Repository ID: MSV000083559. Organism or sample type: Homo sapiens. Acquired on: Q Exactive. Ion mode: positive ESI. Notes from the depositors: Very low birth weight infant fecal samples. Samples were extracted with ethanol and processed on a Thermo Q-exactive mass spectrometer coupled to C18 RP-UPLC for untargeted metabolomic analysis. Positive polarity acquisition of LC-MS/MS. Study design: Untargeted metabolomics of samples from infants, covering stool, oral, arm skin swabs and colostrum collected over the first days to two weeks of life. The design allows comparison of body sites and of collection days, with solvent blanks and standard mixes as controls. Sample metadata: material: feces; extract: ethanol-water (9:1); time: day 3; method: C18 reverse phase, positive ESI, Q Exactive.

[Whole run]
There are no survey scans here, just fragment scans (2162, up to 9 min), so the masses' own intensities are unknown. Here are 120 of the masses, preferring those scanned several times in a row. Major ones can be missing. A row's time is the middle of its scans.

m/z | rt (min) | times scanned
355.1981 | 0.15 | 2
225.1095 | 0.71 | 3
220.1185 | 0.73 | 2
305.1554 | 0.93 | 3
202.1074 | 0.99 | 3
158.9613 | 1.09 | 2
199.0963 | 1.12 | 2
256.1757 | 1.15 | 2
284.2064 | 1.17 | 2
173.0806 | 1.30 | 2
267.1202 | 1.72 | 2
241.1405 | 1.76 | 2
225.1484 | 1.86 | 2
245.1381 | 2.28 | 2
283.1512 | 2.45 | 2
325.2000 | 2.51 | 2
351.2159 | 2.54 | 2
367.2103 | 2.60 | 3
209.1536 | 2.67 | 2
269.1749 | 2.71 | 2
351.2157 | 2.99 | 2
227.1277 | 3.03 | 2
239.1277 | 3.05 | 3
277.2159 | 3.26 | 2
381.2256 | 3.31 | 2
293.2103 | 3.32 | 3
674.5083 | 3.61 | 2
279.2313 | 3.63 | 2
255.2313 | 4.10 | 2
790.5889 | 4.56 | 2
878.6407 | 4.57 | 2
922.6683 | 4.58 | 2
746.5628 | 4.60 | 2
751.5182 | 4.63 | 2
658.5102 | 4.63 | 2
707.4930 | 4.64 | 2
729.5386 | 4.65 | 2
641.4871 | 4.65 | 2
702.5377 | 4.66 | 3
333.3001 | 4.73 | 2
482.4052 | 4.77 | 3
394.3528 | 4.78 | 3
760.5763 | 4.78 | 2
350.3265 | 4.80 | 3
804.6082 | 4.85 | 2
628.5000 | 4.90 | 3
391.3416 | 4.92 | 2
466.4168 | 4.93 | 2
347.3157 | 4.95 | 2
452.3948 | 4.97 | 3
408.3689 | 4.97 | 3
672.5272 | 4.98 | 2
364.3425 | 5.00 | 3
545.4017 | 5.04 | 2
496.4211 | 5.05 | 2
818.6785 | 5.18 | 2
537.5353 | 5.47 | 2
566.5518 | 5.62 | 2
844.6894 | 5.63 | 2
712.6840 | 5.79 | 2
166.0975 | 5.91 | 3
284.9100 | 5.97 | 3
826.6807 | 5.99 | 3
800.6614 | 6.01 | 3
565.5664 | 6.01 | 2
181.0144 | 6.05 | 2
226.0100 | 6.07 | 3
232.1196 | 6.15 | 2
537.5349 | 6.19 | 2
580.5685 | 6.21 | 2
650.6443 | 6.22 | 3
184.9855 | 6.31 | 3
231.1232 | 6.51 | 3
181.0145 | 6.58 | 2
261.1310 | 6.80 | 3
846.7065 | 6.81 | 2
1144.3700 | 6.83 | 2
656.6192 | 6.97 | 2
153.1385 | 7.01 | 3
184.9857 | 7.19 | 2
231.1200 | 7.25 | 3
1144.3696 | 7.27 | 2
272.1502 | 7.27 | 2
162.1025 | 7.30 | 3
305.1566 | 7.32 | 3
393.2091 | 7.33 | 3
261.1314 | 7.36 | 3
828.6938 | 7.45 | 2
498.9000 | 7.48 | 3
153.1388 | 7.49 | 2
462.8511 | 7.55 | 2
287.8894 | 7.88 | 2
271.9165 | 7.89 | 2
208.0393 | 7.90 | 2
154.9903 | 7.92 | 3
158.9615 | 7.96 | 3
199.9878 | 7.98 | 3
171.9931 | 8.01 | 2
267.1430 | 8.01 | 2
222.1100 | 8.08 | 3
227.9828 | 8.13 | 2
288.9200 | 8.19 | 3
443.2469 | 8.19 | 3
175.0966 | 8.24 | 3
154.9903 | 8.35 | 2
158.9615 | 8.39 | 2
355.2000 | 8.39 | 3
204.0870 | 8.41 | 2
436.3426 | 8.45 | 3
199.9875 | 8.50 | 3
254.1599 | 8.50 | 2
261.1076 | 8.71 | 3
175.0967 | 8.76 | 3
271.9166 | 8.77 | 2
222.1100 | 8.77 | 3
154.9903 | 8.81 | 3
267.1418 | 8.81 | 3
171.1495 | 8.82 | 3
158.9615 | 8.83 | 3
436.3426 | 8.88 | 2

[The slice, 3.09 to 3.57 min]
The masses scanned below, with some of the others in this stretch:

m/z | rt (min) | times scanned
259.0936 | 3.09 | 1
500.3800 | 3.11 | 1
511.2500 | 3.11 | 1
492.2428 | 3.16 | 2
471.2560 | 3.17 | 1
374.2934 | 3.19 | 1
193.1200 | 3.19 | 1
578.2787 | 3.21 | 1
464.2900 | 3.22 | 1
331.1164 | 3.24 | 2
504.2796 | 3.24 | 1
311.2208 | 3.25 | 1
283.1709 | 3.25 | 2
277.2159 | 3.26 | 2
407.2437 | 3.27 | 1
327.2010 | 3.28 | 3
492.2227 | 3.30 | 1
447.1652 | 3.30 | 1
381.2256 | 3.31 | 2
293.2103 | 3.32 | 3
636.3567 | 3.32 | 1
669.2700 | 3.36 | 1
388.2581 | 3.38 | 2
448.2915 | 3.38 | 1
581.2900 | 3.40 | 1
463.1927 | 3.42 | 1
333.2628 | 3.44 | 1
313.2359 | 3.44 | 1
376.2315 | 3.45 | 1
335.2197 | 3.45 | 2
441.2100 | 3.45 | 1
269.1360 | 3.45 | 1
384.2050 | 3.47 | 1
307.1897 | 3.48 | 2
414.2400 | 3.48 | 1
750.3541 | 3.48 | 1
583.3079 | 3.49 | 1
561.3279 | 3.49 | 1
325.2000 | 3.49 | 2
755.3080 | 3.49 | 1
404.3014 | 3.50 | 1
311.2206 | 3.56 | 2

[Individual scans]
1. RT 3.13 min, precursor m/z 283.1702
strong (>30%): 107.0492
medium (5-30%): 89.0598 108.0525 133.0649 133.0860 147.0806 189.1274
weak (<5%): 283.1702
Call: Ion formula C19H23O2+; adduct and structure open. Confidence 0.99.
Annotated peaks: 107.0492 C7H7O+; 133.0649 C9H9O+; 147.0806 C10H11O+; 189.1274 C13H17O+ (C6H6O lost); 283.1702 precursor

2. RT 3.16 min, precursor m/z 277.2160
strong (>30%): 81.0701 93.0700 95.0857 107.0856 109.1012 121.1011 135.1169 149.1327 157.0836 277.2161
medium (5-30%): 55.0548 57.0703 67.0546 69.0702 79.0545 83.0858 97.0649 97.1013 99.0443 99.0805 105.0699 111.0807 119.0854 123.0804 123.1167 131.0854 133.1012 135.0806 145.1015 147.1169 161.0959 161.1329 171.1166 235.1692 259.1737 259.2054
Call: Ion formula C18H29O2+; adduct and structure open. Confidence 1.00. Likely class: Fatty Acyls.
Annotated peaks: 55.0548 C4H7+; 57.0703 C4H9+; 67.0546 C5H7+; 69.0702 C5H9+; 79.0545 C6H7+; 81.0701 C6H9+; 83.0858 C6H11+; 93.0700 C7H9+; 95.0857 C7H11+; 97.0649 C6H9O+; 97.1013 C7H13+; 99.0443 C5H7O2+; 99.0805 C6H11O+; 105.0699 C8H9+; 107.0856 C8H11+; 109.1012 C8H13+; 111.0807 C7H11O+; 119.0854 C9H11+; 121.1011 C9H13+; 123.0804 C8H11O+; 123.1167 C9H15+; 131.0854 C10H11+; 133.1012 C10H13+; 135.0806 C9H11O+; 135.1169 C10H15+; 145.1015 C11H13+; 147.1169 C11H15+; 149.1327 C11H17+; 161.0959 C11H13O+; 161.1329 C12H17+; 235.1692 C15H23O2+ (C3H6 lost); 259.2054 C18H27O+ (H2O lost); 277.2161 precursor

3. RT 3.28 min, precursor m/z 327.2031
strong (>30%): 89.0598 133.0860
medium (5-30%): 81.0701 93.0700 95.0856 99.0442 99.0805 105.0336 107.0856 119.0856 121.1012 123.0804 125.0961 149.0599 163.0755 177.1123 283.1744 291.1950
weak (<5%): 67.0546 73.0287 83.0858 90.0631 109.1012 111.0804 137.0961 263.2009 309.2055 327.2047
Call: Tentatively heptaethylene glycol, OCCOCCOCCOCCOCCOCCOCCO (C14H30O8, [M+H]+). Confidence 0.58.
Annotated peaks: 67.0546 C5H7+; 73.0287 C3H5O2+; 81.0701 C6H9+; 83.0858 C6H11+; 89.0598 C4H9O2+; 93.0700 C7H9+; 95.0856 C7H11+; 99.0442 C5H7O2+; 99.0805 C6H11O+; 105.0336 C7H5O+; 107.0856 C8H11+; 109.1012 C8H13+; 111.0804 C7H11O+; 119.0856 C9H11+; 121.1012 C9H13+; 123.0804 C8H11O+; 125.0961 C8H13O+; 133.0860 C6H13O3+; 137.0961 C9H13O+; 149.0599 C9H9O2+; 163.0755 C10H11O2+; 177.1123 C8H17O4+; 283.1744 C12H27O7+ (C2H4O lost); 327.2047 precursor
Possible structures for C14H30O8 [M+H]+ (probability): heptaethylene glycol, OCCOCCOCCOCCOCCOCCOCCO (58%); none of these (42%)

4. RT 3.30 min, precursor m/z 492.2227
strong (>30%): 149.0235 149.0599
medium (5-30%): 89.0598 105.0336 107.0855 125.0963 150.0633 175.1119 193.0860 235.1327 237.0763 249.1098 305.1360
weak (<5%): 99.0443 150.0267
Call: Likely formula C25H30O9 ([M+NH4]+, ion C25H34NO9+). Confidence 0.81.
Annotated peaks: 89.0598 C4H9O2+; 99.0443 C5H7O2+; 105.0336 C7H5O+; 107.0855 C8H11+; 125.0963 C8H13O+; 149.0235 C8H5O3+; 149.0599 C9H9O2+; 175.1119 C12H15O+; 193.0860 C11H13O3+; 235.1327 C14H19O3+; 237.0763 C12H13O5+

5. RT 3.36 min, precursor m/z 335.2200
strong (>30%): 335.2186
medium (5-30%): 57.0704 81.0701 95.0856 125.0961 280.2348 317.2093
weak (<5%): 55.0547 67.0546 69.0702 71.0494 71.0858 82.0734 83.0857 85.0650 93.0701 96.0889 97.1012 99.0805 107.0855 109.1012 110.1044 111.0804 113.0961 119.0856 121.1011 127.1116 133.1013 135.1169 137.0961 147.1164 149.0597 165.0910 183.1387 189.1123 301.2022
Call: Ion formula probably C18H32NaO4+. Confidence 0.90.
Annotated peaks: 55.0547 C4H7+; 57.0704 C4H9+; 67.0546 C5H7+; 69.0702 C5H9+; 71.0494 C4H7O+; 71.0858 C5H11+; 81.0701 C6H9+; 83.0857 C6H11+; 85.0650 C5H9O+; 93.0701 C7H9+; 95.0856 C7H11+; 97.1012 C7H13+; 99.0805 C6H11O+; 107.0855 C8H11+; 109.1012 C8H13+; 111.0804 C7H11O+; 113.0961 C7H13O+; 119.0856 C9H11+; 121.1011 C9H13+; 125.0961 C8H13O+; 127.1116 C8H15O+; 133.1013 C10H13+; 135.1169 C10H15+; 137.0961 C9H13O+; 147.1164 C11H15+; 149.0597 C9H9O2+; 165.0910 C10H13O2+; 183.1387 C11H19O2+; 189.1123 C9H17O4+; 317.2093 C18H30NaO3+ (H2O lost); 335.2186 precursor

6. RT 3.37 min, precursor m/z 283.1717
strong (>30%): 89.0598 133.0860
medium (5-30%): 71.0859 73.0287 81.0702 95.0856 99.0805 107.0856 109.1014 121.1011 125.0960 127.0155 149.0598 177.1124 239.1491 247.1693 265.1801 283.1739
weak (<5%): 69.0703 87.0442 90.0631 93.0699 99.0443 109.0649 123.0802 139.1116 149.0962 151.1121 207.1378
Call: Ion formula probably C19H23O2+. Possibly formed in the source. Confidence 0.74.
Annotated peaks: 69.0703 C5H9+; 71.0859 C5H11+; 73.0287 C3H5O2+; 81.0702 C6H9+; 87.0442 C4H7O2+; 93.0699 C7H9+; 95.0856 C7H11+; 99.0443 C5H7O2+; 99.0805 C6H11O+; 107.0856 C8H11+; 109.0649 C7H9O+; 109.1014 C8H13+; 121.1011 C9H13+; 123.0802 C8H11O+; 125.0960 C8H13O+; 139.1116 C9H15O+; 149.0598 C9H9O2+; 149.0962 C10H13O+; 151.1121 C10H15O+; 207.1378 C13H19O2+ (C6H4 lost)

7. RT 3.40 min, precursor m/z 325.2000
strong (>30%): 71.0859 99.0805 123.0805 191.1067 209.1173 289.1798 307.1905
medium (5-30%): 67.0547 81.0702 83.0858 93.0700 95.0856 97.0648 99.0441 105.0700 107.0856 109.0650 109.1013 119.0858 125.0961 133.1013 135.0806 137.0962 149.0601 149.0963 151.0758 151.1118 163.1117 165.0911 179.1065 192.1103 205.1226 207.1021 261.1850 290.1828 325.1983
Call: Tentatively the lipid FA 18:4;O3 (C18H28O5, [M+H]+). Confidence 0.58.
Annotated peaks: 67.0547 C5H7+; 71.0859 C5H11+; 81.0702 C6H9+; 83.0858 C6H11+; 93.0700 C7H9+; 95.0856 C7H11+; 97.0648 C6H9O+; 99.0441 C5H7O2+; 99.0805 C6H11O+; 105.0700 C8H9+; 107.0856 C8H11+; 109.0650 C7H9O+; 109.1013 C8H13+; 119.0858 C9H11+; 123.0805 C8H11O+; 125.0961 C8H13O+; 133.1013 C10H13+; 135.0806 C9H11O+; 137.0962 C9H13O+; 149.0601 C9H9O2+; 149.0963 C10H13O+; 151.0758 C9H11O2+; 151.1118 C10H15O+; 163.1117 C11H15O+; 165.0911 C10H13O2+; 179.1065 C11H15O2+; 191.1067 C12H15O2+; 205.1226 C13H17O2+; 207.1021 C12H15O3+; 209.1173 C12H17O3+; 261.1850 C17H25O2+ (CH2O2 + H2O lost); 289.1798 C18H25O3+ (2 H2O lost); 307.1905 C18H27O4+ (H2O lost); 325.1983 precursor

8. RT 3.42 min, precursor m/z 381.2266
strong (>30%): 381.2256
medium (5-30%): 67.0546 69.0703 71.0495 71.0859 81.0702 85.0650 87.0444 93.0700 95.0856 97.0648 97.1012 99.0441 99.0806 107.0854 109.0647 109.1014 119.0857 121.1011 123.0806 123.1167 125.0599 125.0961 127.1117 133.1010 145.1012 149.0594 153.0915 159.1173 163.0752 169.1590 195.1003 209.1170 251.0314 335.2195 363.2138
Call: Ion formula probably C21H33O6+. Confidence 0.61.
Annotated peaks: 67.0546 C5H7+; 69.0703 C5H9+; 71.0495 C4H7O+; 71.0859 C5H11+; 81.0702 C6H9+; 85.0650 C5H9O+; 87.0444 C4H7O2+; 93.0700 C7H9+; 95.0856 C7H11+; 97.0648 C6H9O+; 97.1012 C7H13+; 99.0441 C5H7O2+; 99.0806 C6H11O+; 107.0854 C8H11+; 109.0647 C7H9O+; 109.1014 C8H13+; 119.0857 C9H11+; 121.1011 C9H13+; 123.0806 C8H11O+; 123.1167 C9H15+; 125.0599 C7H9O2+; 125.0961 C8H13O+; 127.1117 C8H15O+; 133.1010 C10H13+; 145.1012 C11H13+; 149.0594 C9H9O2+; 153.0915 C9H13O2+; 159.1173 C12H15+; 163.0752 C10H11O2+; 169.1590 C11H21O+; 195.1003 C11H15O3+; 209.1170 C12H17O3+; 335.2195 C20H31O4+ (CH2O2 lost); 381.2256 precursor

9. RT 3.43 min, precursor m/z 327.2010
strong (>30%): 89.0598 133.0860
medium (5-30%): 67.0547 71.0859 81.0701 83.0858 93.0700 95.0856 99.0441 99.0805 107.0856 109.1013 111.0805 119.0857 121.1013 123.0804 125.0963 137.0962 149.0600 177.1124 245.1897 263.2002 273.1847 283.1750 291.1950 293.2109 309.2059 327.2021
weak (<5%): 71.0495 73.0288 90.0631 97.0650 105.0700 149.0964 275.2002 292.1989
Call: [M+H]+ of C14H30O8, probably heptaethylene glycol, OCCOCCOCCOCCOCCOCCOCCO. Confidence 0.90. Likely class: Organooxygen compounds. This scan alone may not settle the call.
Annotated peaks: 67.0547 C5H7+; 71.0495 C4H7O+; 71.0859 C5H11+; 73.0288 C3H5O2+; 81.0701 C6H9+; 83.0858 C6H11+; 89.0598 C4H9O2+ (*CCOCCO); 93.0700 C7H9+; 95.0856 C7H11+; 97.0650 C6H9O+; 99.0441 C5H7O2+; 99.0805 C6H11O+; 105.0700 C8H9+; 107.0856 C8H11+; 109.1013 C8H13+; 111.0805 C7H11O+; 119.0857 C9H11+; 121.1013 C9H13+; 123.0804 C8H11O+; 125.0963 C8H13O+; 133.0860 C6H13O3+ (*CCOCCOCCO); 137.0962 C9H13O+; 149.0600 C9H9O2+; 149.0964 C10H13O+; 177.1124 C8H17O4+ (*CCOCCOCCOCCO); 283.1750 C12H27O7+ (C2H4O lost); 327.2021 precursor
Possible structures for C14H30O8 [M+H]+ (probability): heptaethylene glycol, OCCOCCOCCOCCOCCOCCOCCO (90%); none of these (10%)

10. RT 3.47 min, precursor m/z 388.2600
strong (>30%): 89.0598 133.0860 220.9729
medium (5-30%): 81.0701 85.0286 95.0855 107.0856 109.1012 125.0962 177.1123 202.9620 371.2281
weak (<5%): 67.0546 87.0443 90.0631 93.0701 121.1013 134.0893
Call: Small ions: 109.1012 C8H13+, 107.0856 C8H11+, 95.0855 C7H11+, 89.0598 C4H9O2+, 85.0286 C4H5O2+, 81.0701 C6H9+.

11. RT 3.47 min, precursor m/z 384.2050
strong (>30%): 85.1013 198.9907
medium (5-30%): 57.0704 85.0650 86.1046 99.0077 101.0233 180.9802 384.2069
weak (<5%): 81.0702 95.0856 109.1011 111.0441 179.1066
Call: Likely formula C16H30O7S ([M+NH4]+, ion C16H34NO7S+). Confidence 0.96. Likely class: Fatty Acyls.
Annotated peaks: 57.0704 C4H9+; 81.0702 C6H9+; 85.0650 C5H9O+; 85.1013 C6H13+; 95.0856 C7H11+; 99.0077 C4H3O3+; 101.0233 C4H5O3+; 109.1011 C8H13+; 111.0441 C6H7O2+; 179.1066 C11H15O2+; 180.9802 C4H5O6S+; 198.9907 C4H7O7S+; 384.2069 precursor
Possible structures for C16H30O7S [M+NH4]+ (probability): 1,4-di(hexan-2-yloxy)-1,4-dioxobutane-2-sulfonic acid, CCCCC(C)OC(=O)CC(C(=O)OC(C)CCCC)S(=O)(=O)O (6%); CC(C)CC(C)OC(=O)CC(C(=O)OC(C)CC(C)C)S(=O)(=O)O (5%); 1,4-bis(2-ethylbutoxy)-1,4-dioxobutane-2-sulfonic acid, CCC(CC)COC(=O)CC(C(=O)OCC(CC)CC)S(=O)(=O)O (4%); 1,4-dihexoxy-1,4-dioxobutane-2-sulfonic acid, CCCCCCOC(=O)CC(C(=O)OCCCCCC)S(=O)(=O)O (3%); CC(OC(=O)CC(C(=O)OC(C)C(C)(C)C)S(=O)(=O)O)C(C)(C)C (3%); none of these (79%)

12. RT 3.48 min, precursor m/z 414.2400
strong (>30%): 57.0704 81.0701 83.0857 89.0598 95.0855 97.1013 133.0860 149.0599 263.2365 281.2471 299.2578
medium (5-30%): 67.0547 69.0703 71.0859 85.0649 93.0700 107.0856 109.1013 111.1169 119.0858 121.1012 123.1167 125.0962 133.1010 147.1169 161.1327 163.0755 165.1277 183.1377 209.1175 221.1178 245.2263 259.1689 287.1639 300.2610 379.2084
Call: Candidate ion formulas, none certain: C21H37NO5P+, score 0.15. Small ions: 161.1327 C12H17+, 147.1169 C11H15+, 133.1010 C10H13+, 123.1167 C9H15+, 121.1012 C9H13+, 119.0858 C9H11+, 111.1169 C8H15+, 109.1013 C8H13+, 107.0856 C8H11+, 97.1013 C7H13+, 95.0855 C7H11+, 93.0700 C7H9+, 89.0598 C4H9O2+, 83.0857 C6H11+, 81.0701 C6H9+, 71.0859 C5H11+, 69.0703 C5H9+, 67.0547 C5H7+, 57.0704 C4H9+.

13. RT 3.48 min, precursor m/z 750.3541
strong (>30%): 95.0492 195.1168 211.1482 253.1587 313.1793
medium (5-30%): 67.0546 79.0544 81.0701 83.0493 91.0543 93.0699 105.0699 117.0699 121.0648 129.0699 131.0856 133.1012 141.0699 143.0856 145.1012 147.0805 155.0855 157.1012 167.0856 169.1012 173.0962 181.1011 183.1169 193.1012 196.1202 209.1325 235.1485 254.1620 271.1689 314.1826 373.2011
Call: Likely formula C34H52O17 ([M+NH4]+, ion C34H56NO17+). Confidence 0.75.
Annotated peaks: 67.0546 C5H7+; 79.0544 C6H7+; 81.0701 C6H9+; 83.0493 C5H7O+; 91.0543 C7H7+; 93.0699 C7H9+; 95.0492 C6H7O+; 105.0699 C8H9+; 117.0699 C9H9+; 121.0648 C8H9O+; 129.0699 C10H9+; 131.0856 C10H11+; 133.1012 C10H13+; 141.0699 C11H9+; 143.0856 C11H11+; 145.1012 C11H13+; 147.0805 C10H11O+; 155.0855 C12H11+; 157.1012 C12H13+; 167.0856 C13H11+; 169.1012 C13H13+; 173.0962 C12H13O+; 181.1011 C14H13+; 183.1169 C14H15+; 193.1012 C15H13+; 195.1168 C15H15+; 209.1325 C16H17+; 211.1482 C16H19+; 235.1485 C18H19+; 253.1587 C18H21O+; 271.1689 C18H23O2+; 313.1793 C20H25O3+; 373.2011 C22H29O5+

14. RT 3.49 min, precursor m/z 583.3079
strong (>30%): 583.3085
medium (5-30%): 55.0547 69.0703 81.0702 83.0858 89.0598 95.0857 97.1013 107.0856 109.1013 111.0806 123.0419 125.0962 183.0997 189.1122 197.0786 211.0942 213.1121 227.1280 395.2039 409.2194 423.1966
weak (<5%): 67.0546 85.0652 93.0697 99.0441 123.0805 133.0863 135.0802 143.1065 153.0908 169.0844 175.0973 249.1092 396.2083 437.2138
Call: Ion formula probably C28H48NaO11+. Confidence 0.57.
Annotated peaks: 55.0547 C4H7+; 67.0546 C5H7+; 69.0703 C5H9+; 81.0702 C6H9+; 83.0858 C6H11+; 85.0652 C5H9O+; 89.0598 C4H9O2+; 93.0697 C7H9+; 95.0857 C7H11+; 97.1013 C7H13+; 99.0441 C5H7O2+; 107.0856 C8H11+; 109.1013 C8H13+; 111.0806 C7H11O+; 123.0419 C5H8NaO2+; 123.0805 C8H11O+; 125.0962 C8H13O+; 133.0863 C6H13O3+; 135.0802 C9H11O+; 143.1065 C8H15O2+; 153.0908 C9H13O2+; 169.0844 C7H14NaO3+; 175.0973 C8H15O4+; 183.0997 C8H16NaO3+; 189.1122 C9H17O4+; 197.0786 C8H14NaO4+; 211.0942 C9H16NaO4+; 213.1121 C11H17O4+; 227.1280 C12H19O4+; 249.1092 C12H18NaO4+; 423.1966 C20H32NaO8+; 437.2138 C21H34NaO8+; 583.3085 precursor

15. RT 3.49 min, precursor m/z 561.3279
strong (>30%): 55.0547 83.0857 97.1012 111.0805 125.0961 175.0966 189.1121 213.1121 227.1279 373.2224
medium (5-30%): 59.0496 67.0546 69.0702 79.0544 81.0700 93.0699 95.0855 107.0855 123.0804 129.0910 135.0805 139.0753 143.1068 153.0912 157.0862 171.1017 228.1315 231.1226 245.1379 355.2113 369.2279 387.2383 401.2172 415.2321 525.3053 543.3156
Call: Ion formula probably C28H49O11+.
Annotated peaks: 55.0547 C4H7+; 59.0496 C3H7O+; 67.0546 C5H7+; 69.0702 C5H9+; 79.0544 C6H7+; 81.0700 C6H9+; 83.0857 C6H11+; 93.0699 C7H9+; 95.0855 C7H11+; 97.1012 C7H13+; 107.0855 C8H11+; 111.0805 C7H11O+; 123.0804 C8H11O+; 125.0961 C8H13O+; 129.0910 C7H13O2+; 135.0805 C9H11O+; 139.0753 C8H11O2+; 143.1068 C8H15O2+; 153.0912 C9H13O2+; 157.0862 C8H13O3+; 171.1017 C9H15O3+; 175.0966 C8H15O4+; 189.1121 C9H17O4+; 213.1121 C11H17O4+; 227.1279 C12H19O4+; 231.1226 C11H19O5+; 245.1379 C12H21O5+; 355.2113 C19H31O6+; 369.2279 C20H33O6+; 373.2224 C19H33O7+; 387.2383 C20H35O7+; 401.2172 C20H33O8+; 415.2321 C21H35O8+; 525.3053 C28H45O9+ (2 H2O lost); 543.3156 C28H47O10+ (H2O lost)

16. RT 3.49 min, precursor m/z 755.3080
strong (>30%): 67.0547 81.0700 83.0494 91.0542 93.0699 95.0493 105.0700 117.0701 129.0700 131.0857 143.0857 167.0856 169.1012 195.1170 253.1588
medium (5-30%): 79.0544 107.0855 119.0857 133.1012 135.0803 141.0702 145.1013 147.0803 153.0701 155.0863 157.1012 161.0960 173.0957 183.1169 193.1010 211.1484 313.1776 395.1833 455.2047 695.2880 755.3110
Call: Elutes with scan 13, and together they fit one molecule, C34H52O17, as [M+NH4]+ there and [M+Na]+ here. The ion is then C34H52NaO17+.
Annotated peaks: 67.0547 C5H7+; 79.0544 C6H7+; 81.0700 C6H9+; 83.0494 C5H7O+; 91.0542 C7H7+; 93.0699 C7H9+; 95.0493 C6H7O+; 105.0700 C8H9+; 107.0855 C8H11+; 117.0701 C9H9+; 119.0857 C9H11+; 129.0700 C10H9+; 131.0857 C10H11+; 133.1012 C10H13+; 135.0803 C9H11O+; 141.0702 C11H9+; 143.0857 C11H11+; 145.1013 C11H13+; 147.0803 C10H11O+; 153.0701 C12H9+; 155.0863 C12H11+; 157.1012 C12H13+; 161.0960 C11H13O+; 167.0856 C13H11+; 169.1012 C13H13+; 173.0957 C12H13O+; 183.1169 C14H15+; 193.1010 C15H13+; 195.1170 C15H15+; 211.1484 C16H19+; 253.1588 C18H21O+; 455.2047 C24H32NaO7+; 695.2880 C32H48NaO15+ (C2H4O2 lost); 755.3110 precursor

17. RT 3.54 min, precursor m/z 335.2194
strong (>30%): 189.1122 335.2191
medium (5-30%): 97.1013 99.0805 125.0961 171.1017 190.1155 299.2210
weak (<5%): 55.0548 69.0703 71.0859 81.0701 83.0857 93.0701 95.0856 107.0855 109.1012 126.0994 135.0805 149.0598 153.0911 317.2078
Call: Ion formula probably C20H31O4+. This scan alone may not settle the call. Confidence 0.73.
Annotated peaks: 55.0548 C4H7+; 69.0703 C5H9+; 71.0859 C5H11+; 81.0701 C6H9+; 83.0857 C6H11+; 93.0701 C7H9+; 95.0856 C7H11+; 97.1013 C7H13+; 99.0805 C6H11O+; 107.0855 C8H11+; 109.1012 C8H13+; 125.0961 C8H13O+; 135.0805 C9H11O+; 149.0598 C9H9O2+; 153.0911 C9H13O2+; 171.1017 C9H15O3+; 189.1122 C9H17O4+; 335.2191 precursor

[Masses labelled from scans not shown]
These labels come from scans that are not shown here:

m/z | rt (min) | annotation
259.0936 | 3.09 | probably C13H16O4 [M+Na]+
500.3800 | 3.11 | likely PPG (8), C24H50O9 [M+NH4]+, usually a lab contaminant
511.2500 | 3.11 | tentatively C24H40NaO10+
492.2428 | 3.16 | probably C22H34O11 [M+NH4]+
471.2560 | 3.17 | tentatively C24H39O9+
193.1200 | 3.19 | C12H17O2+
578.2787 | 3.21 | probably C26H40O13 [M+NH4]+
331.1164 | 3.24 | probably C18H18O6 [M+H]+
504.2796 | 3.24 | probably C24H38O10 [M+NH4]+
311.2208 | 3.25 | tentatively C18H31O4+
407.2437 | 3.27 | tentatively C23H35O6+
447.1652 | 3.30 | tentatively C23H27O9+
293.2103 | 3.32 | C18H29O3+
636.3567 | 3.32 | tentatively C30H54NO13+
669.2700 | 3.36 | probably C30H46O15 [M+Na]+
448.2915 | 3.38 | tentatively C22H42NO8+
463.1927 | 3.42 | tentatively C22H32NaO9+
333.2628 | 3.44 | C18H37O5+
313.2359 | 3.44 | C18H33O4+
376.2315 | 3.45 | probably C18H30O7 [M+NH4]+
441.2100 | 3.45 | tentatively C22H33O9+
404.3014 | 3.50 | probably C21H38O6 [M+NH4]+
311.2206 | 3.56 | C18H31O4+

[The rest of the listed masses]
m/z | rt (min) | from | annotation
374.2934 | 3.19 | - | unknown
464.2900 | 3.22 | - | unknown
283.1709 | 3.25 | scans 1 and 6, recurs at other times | C19H23O2+ (perhaps background, or a peak's tail)
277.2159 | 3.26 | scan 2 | C18H29O2+
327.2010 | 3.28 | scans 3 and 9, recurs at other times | likely heptaethylene glycol, C14H30O8 [M+H]+, usually a lab contaminant (perhaps background, or a peak's tail)
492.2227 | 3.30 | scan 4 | probably C25H30O9 [M+NH4]+
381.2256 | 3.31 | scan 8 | tentatively C21H33O6+
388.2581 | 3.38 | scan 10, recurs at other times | unknown (perhaps background, or a peak's tail)
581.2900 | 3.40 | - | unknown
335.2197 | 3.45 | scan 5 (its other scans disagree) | tentatively C18H32NaO4+
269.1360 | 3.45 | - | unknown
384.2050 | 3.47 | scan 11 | probably C16H30O7S [M+NH4]+
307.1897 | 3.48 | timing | probably [M+H-H2O]+ of the molecule that gives 325.2000 (tentatively FA 18:4;O3)
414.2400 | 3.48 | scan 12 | unknown
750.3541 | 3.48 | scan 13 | probably C34H52O17 [M+NH4]+
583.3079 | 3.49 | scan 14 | tentatively C28H48NaO11+
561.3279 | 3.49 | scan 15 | tentatively C28H49O11+
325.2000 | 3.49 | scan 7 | tentatively FA 18:4;O3, C18H28O5 [M+H]+
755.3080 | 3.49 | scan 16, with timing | probably [M+Na]+ of the molecule that gives 750.3541 (C34H52O17)

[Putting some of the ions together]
- At 3.48 min, 2 masses probably come from one molecule, C34H52O17: 750.3541 [M+NH4]+ and 755.3080 [M+Na]+.
- At 3.49 min, 2 masses probably come from one molecule, tentatively FA 18:4;O3 (C18H28O5): 325.2000 [M+H]+ and 307.1897 [M+H-H2O]+.